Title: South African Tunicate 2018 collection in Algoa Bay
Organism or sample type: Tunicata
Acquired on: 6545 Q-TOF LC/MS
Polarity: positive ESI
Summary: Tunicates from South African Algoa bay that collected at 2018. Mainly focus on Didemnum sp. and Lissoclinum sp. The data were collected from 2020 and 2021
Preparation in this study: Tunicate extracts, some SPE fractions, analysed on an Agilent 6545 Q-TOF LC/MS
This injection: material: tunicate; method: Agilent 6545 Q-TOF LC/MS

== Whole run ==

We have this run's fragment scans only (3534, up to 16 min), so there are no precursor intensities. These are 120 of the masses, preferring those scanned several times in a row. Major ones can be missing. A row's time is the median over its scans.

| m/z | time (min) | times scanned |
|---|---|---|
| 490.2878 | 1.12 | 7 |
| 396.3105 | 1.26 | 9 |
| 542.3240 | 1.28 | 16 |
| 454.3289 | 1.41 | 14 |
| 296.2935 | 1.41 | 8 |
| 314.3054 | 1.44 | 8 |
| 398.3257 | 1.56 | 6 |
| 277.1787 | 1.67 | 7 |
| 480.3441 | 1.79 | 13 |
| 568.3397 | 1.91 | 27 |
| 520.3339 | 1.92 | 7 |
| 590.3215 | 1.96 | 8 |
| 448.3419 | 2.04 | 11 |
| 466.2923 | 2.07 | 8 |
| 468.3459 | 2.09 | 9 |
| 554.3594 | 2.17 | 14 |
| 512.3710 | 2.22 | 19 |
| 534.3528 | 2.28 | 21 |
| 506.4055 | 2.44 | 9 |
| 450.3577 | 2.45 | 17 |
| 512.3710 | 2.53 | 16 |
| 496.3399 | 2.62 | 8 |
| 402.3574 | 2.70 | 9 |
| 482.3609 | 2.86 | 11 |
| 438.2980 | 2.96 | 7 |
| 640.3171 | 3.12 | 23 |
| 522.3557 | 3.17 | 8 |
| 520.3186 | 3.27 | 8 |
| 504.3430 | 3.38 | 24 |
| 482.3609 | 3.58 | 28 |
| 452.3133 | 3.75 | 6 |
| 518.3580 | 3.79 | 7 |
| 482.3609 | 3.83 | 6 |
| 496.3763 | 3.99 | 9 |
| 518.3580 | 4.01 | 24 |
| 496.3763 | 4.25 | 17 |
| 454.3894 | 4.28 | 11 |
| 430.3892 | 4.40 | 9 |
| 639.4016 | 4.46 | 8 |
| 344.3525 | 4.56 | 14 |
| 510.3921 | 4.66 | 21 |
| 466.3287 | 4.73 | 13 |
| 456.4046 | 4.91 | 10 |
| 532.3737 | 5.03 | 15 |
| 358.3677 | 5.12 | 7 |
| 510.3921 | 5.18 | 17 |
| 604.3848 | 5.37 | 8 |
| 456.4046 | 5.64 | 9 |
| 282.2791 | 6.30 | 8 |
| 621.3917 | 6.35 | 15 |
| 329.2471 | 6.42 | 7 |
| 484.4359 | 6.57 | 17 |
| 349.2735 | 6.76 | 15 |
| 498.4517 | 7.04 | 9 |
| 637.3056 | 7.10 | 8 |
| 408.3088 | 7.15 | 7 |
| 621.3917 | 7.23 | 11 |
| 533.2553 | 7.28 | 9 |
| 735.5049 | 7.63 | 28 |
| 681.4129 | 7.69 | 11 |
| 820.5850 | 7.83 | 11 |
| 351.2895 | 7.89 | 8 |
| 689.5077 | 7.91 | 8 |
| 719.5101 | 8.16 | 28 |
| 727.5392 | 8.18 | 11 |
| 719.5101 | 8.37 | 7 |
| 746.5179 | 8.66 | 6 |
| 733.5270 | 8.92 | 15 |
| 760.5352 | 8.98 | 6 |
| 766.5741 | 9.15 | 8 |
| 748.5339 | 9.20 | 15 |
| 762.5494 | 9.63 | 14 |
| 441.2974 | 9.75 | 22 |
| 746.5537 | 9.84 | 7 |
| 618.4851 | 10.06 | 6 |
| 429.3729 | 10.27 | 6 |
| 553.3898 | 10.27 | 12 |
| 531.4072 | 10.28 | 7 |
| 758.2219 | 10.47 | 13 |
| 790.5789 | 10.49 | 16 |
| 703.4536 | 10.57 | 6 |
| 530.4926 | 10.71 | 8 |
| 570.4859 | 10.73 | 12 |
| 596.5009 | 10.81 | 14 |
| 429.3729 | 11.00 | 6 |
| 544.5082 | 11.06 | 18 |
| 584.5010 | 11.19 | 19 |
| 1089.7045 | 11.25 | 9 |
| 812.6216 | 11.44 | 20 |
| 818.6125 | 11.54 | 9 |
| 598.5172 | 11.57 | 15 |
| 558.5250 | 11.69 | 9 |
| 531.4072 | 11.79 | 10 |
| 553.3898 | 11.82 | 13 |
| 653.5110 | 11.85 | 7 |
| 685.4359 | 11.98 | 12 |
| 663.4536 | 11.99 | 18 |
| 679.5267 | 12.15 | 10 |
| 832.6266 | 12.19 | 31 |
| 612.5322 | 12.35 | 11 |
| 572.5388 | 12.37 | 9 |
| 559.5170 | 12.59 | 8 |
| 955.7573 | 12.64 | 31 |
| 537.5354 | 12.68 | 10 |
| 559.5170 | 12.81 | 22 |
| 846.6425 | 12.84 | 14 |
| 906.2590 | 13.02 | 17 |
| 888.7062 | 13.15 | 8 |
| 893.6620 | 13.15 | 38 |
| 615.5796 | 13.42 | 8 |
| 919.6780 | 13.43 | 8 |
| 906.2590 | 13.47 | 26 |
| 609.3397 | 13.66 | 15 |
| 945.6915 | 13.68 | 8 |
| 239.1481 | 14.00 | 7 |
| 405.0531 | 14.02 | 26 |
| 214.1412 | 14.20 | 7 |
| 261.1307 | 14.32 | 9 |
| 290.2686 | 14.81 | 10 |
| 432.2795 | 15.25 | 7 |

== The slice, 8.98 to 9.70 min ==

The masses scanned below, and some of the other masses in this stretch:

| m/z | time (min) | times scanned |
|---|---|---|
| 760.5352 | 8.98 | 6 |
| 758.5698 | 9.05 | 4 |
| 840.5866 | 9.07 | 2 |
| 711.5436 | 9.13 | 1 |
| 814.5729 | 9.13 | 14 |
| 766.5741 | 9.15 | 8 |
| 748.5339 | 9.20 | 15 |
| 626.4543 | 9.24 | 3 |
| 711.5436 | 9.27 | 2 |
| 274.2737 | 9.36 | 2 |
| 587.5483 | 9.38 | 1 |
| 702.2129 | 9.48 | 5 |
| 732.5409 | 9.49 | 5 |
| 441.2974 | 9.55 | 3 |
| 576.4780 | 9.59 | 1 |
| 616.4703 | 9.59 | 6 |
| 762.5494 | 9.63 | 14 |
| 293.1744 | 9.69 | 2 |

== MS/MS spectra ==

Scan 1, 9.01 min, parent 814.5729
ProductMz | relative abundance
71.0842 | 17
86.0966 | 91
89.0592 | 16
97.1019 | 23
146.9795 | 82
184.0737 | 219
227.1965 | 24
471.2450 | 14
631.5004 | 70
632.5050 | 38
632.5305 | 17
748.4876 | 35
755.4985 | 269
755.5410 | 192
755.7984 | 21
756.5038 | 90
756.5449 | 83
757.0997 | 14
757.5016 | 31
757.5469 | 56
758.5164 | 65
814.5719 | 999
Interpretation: Fragment formulas: 755.4985 C43H73NaO7P+, 471.2450 C22H41NaO7P+, 86.0966 C5H12N+. C46H82NNaO7P+; most likely C46H82NO7P as [M+Na]+. No structure assigned. Confidence 0.88. Likely class: Glycerophospholipids.

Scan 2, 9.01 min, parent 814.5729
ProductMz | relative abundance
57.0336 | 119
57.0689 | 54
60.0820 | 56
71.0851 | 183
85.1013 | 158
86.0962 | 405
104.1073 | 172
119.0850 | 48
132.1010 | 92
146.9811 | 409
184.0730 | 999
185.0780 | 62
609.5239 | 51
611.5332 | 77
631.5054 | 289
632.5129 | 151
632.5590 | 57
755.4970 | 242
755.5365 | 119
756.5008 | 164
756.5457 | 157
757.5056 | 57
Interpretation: Fragments: 755.4970 C43H73NaO7P+, 146.9811 C2H5NaO4P+, 104.1073 C5H14NO+, 86.0962 C5H12N+, 85.1013 C6H13+, 71.0851 C5H11+. Ion formula probably C46H82NNaO7P+. Confidence 0.84. Likely class: Glycerophospholipids.

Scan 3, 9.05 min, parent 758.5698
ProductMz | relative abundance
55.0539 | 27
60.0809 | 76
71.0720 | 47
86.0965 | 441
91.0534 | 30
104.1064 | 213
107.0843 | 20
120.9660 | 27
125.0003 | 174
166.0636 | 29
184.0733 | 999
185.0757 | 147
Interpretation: Peaks explained: 184.0733 C5H15NO4P+, 86.0965 C5H12N+. Level 3: PC 34:2 | C42H80NO8P | [M+H]+.

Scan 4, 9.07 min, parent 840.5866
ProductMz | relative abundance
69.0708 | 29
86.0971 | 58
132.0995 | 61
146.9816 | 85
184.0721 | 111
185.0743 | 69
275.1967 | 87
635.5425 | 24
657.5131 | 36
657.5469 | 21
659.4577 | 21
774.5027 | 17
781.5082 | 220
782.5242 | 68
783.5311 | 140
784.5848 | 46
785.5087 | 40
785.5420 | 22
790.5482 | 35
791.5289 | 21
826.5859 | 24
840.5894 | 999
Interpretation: Fragment formulas: 781.5082 C45H75NaO7P+, 275.1967 C16H28NaO2+, 146.9816 C2H5NaO4P+, 86.0971 C5H12N+. Probably PC O-40:7, C48H84NO7P, as [M+Na]+. Confidence 0.74.

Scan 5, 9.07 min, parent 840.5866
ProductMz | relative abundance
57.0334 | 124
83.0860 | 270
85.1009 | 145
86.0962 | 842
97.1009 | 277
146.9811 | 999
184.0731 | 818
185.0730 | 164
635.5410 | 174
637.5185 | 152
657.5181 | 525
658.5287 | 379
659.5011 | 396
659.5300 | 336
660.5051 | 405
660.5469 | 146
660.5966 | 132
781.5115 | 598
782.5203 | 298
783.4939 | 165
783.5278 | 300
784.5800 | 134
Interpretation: Assigned product ions: 783.5278 C45H77NaO7P+, 781.5115 C45H75NaO7P+, 660.5051 C38H72NNaO4P+, 146.9811 C2H5NaO4P+, 97.1009 C7H13+, 86.0962 C5H12N+. Tentatively the lipid PC O-40:7 (C48H84NO7P, [M+Na]+). Confidence 0.57.

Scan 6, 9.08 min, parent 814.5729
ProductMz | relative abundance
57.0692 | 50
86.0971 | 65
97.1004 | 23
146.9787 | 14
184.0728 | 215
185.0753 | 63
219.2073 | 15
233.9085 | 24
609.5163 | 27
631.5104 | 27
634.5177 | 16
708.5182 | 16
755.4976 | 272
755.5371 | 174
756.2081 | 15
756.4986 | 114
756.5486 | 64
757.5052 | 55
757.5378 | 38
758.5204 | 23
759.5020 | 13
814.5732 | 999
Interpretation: Fragment formulas: 755.5371 C46H76O6P+, 755.4976 C43H73NaO7P+, 86.0971 C5H12N+, 57.0692 C4H9+. C46H82NNaO7P+; most likely C46H82NO7P as [M+Na]+. No structure assigned. Confidence 0.89. Likely class: Glycerophospholipids.

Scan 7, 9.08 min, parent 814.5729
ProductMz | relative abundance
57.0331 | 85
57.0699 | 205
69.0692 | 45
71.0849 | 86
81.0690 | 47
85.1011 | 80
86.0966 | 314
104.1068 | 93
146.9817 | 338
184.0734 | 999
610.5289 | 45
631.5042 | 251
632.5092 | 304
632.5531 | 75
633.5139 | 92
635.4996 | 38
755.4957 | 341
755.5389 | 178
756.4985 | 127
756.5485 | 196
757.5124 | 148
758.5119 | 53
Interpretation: Assigned product ions: 755.4957 C43H73NaO7P+, 632.5092 C37H72NNaO3P+, 146.9817 C2H5NaO4P+, 86.0966 C5H12N+. Ion formula probably C46H82NNaO7P+. Confidence 0.84. Likely class: Glycerophospholipids.

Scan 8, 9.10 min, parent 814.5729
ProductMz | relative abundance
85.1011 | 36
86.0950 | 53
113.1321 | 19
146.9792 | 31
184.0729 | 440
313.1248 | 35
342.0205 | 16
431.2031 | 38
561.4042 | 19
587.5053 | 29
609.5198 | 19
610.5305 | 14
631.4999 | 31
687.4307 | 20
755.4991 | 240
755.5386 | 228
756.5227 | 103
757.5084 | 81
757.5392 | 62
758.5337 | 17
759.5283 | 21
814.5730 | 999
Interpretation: Ion formula probably C46H82NNaO7P+. This scan alone may not settle the call. Confidence 0.82.

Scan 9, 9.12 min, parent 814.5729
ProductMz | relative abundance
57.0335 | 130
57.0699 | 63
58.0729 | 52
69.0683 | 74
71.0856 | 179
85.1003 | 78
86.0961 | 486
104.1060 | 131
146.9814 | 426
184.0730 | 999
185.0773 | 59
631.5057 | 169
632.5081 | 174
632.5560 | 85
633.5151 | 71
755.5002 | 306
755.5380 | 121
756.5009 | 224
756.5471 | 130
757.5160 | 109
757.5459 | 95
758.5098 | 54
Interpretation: Assigned product ions: 755.5002 C43H73NaO7P+, 146.9814 C2H5NaO4P+, 86.0961 C5H12N+, 71.0856 C5H11+. Ion formula probably C46H82NNaO7P+. Confidence 0.84. Likely class: Glycerophospholipids.

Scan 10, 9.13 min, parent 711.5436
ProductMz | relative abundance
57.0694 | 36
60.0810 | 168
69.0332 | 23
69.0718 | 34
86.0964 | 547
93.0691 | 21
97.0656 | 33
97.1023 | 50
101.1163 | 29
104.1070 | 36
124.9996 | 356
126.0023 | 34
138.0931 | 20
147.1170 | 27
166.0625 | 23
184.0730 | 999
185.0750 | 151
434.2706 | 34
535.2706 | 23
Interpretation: Tentatively the lipid SM 35:4;O2 (C40H75N2O6P, [M+H]+). Another ion of the same compound would help confirm this. Confidence 0.77.

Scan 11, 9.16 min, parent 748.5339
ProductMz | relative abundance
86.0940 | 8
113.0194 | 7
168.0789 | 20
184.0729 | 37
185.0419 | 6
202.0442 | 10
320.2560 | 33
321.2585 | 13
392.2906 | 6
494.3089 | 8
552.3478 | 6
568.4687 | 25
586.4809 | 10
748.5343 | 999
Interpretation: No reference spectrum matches. No confident formula. Mass differences fit C6H10O5 to 586.4809, C6H12O6 to 568.4687.

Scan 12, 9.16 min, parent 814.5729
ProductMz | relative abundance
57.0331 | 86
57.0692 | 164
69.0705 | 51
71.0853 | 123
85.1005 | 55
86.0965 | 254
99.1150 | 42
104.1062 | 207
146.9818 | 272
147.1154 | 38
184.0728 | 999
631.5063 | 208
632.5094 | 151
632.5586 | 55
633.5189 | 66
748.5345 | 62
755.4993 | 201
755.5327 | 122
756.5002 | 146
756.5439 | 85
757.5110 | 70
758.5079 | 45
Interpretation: Assigned product ions: 755.4993 C43H73NaO7P+, 146.9818 C2H5NaO4P+, 104.1062 C5H14NO+, 86.0965 C5H12N+. Ion formula probably C46H82NNaO7P+. Confidence 0.84. Likely class: Glycerophospholipids.

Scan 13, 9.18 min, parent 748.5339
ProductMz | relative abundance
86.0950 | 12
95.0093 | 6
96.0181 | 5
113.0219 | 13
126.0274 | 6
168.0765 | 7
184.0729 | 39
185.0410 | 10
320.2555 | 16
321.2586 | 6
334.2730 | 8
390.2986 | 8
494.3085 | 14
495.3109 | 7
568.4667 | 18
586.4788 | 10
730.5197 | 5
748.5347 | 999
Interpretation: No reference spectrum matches. No confident formula. Mass differences fit H2O to 730.5197, C6H10O5 to 586.4788, C6H12O6 to 568.4667. Fragments with one fitting formula: 96.0181 C3H2N3O+.

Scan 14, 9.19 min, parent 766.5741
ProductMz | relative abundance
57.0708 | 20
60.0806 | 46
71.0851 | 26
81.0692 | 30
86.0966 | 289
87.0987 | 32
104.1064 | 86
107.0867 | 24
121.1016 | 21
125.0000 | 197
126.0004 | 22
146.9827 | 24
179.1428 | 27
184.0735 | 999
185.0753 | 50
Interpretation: Ion formula C44H81NO7P+; adduct and structure open. Confidence 0.99. Likely class: Glycerophospholipids.

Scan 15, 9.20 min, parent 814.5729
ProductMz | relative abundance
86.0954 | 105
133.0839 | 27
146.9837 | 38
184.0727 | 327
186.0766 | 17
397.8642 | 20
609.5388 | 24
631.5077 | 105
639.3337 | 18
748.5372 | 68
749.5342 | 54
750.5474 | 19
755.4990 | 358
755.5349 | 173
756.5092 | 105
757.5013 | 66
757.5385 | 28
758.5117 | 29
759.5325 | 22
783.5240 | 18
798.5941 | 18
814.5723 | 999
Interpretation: Peaks explained: 759.5325 C45H76O7P+, 755.4990 C43H73NaO7P+, 146.9837 C4H4O4P+, 86.0954 C5H12N+. Ion formula C46H82NNaO7P+; adduct and structure open. Confidence 0.97. Likely class: Glycerophospholipids.

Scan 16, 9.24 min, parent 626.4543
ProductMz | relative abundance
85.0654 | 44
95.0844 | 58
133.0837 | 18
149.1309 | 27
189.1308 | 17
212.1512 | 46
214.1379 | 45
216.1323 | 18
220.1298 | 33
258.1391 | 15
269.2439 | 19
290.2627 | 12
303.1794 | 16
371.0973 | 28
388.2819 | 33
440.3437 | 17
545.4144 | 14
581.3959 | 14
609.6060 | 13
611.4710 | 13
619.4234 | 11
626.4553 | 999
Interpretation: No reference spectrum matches. No confident formula. Mass differences fit C2H7N to 581.3959. Fragments with one fitting formula: 95.0844 C7H11+, 85.0654 C5H9O+.

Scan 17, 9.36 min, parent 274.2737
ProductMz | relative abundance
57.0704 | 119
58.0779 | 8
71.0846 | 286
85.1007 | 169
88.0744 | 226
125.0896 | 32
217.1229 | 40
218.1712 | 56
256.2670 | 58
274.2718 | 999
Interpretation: Assigned product ions: 85.1007 C6H13+, 71.0846 C5H11+, 57.0704 C4H9+. Ion formula C16H36NO2+; adduct and structure open. Confidence 1.00.

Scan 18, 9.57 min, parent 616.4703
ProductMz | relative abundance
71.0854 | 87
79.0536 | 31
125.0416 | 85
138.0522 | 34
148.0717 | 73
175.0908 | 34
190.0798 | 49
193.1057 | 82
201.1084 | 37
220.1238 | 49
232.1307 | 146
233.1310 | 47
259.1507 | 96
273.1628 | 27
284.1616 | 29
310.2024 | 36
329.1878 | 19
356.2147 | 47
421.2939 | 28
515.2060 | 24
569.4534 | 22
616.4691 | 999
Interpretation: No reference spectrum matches. No confident formula. Fragments with one fitting formula: 79.0536 C6H7+, 71.0854 C5H11+.

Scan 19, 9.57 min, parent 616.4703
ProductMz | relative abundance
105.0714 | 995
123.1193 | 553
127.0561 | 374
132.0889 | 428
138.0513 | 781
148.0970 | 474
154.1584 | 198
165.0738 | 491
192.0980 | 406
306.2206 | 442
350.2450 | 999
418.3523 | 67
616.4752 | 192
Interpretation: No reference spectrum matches. No confident formula. Fragments with one fitting formula: 154.1584 C10H20N+, 148.0970 C6H14NO3+.

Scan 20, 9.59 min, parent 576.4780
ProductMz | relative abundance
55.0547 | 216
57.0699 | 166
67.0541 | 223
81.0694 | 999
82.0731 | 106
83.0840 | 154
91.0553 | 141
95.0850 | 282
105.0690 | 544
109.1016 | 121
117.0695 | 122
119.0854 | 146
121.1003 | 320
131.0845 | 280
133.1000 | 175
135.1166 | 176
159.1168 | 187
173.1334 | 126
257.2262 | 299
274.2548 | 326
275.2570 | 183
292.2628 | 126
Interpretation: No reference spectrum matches. No confident formula. Fragments with one fitting formula: 131.0845 C10H11+, 121.1003 C9H13+, 105.0690 C8H9+, 95.0850 C7H11+, 81.0694 C6H9+.

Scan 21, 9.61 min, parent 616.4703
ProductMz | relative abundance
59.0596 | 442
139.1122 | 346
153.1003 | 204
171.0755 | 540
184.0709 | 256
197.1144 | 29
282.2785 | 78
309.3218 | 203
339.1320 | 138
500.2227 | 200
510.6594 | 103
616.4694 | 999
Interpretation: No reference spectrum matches. No confident formula. Fragments with one fitting formula: 171.0755 C7H11N2O3+, 59.0596 C2H7N2+.

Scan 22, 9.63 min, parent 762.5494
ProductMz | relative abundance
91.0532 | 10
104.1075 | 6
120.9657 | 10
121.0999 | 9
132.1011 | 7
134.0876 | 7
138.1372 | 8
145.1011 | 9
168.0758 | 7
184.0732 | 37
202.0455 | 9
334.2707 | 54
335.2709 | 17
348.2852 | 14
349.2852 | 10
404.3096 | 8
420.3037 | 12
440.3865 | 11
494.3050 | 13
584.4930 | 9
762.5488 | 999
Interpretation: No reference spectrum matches. No confident formula. Fragments with one fitting formula: 168.0758 C7H10N3O2+, 145.1011 C11H13+, 121.0999 C9H13+, 104.1075 C5H14NO+, 91.0532 C7H7+.

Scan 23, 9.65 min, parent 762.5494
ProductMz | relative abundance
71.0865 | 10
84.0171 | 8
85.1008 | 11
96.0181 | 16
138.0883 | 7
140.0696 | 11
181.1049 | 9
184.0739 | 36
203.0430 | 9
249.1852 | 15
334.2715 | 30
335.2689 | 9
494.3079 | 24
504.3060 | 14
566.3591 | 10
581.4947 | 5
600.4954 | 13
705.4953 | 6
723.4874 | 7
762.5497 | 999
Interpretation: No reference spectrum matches. No confident formula. Mass differences fit C6H10O5 to 600.4954. Fragments with one fitting formula: 96.0181 C3H2N3O+, 85.1008 C6H13+.

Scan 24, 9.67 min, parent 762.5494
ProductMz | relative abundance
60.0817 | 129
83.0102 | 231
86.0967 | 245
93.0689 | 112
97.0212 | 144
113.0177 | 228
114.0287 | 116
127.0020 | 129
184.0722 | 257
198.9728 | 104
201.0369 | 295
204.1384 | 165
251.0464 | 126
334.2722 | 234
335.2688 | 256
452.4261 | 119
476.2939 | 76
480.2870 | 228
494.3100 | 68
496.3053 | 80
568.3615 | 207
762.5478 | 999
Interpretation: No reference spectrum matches. No confident formula. Fragments with one fitting formula: 127.0020 C5H3O4+, 93.0689 C7H9+, 86.0967 C5H12N+.

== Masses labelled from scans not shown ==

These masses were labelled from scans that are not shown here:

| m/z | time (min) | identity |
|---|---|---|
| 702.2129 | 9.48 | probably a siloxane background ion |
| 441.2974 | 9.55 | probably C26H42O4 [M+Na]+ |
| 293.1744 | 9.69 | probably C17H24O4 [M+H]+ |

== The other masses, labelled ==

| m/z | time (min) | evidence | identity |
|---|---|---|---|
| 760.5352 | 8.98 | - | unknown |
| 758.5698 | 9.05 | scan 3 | PC 34:2, C42H80NO8P [M+H]+ |
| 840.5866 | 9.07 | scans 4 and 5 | likely PC O-40:7, C48H84NO7P [M+Na]+ |
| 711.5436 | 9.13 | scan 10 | tentatively SM 35:4;O2, C40H75N2O6P [M+H]+ |
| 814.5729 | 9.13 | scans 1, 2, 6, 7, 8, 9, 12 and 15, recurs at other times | probably C46H82NO7P [M+Na]+ (perhaps background, or a peak's tail) |
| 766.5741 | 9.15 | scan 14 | C44H81NO7P+ |
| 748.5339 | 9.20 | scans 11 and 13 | unknown |
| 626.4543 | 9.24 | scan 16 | unknown |
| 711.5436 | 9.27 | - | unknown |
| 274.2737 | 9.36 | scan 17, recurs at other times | C16H36NO2+ (perhaps background, or a peak's tail) |
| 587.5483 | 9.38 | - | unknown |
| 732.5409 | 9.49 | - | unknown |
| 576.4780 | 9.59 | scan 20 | unknown |
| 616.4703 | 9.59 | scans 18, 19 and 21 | unknown |
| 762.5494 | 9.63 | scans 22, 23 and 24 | unknown |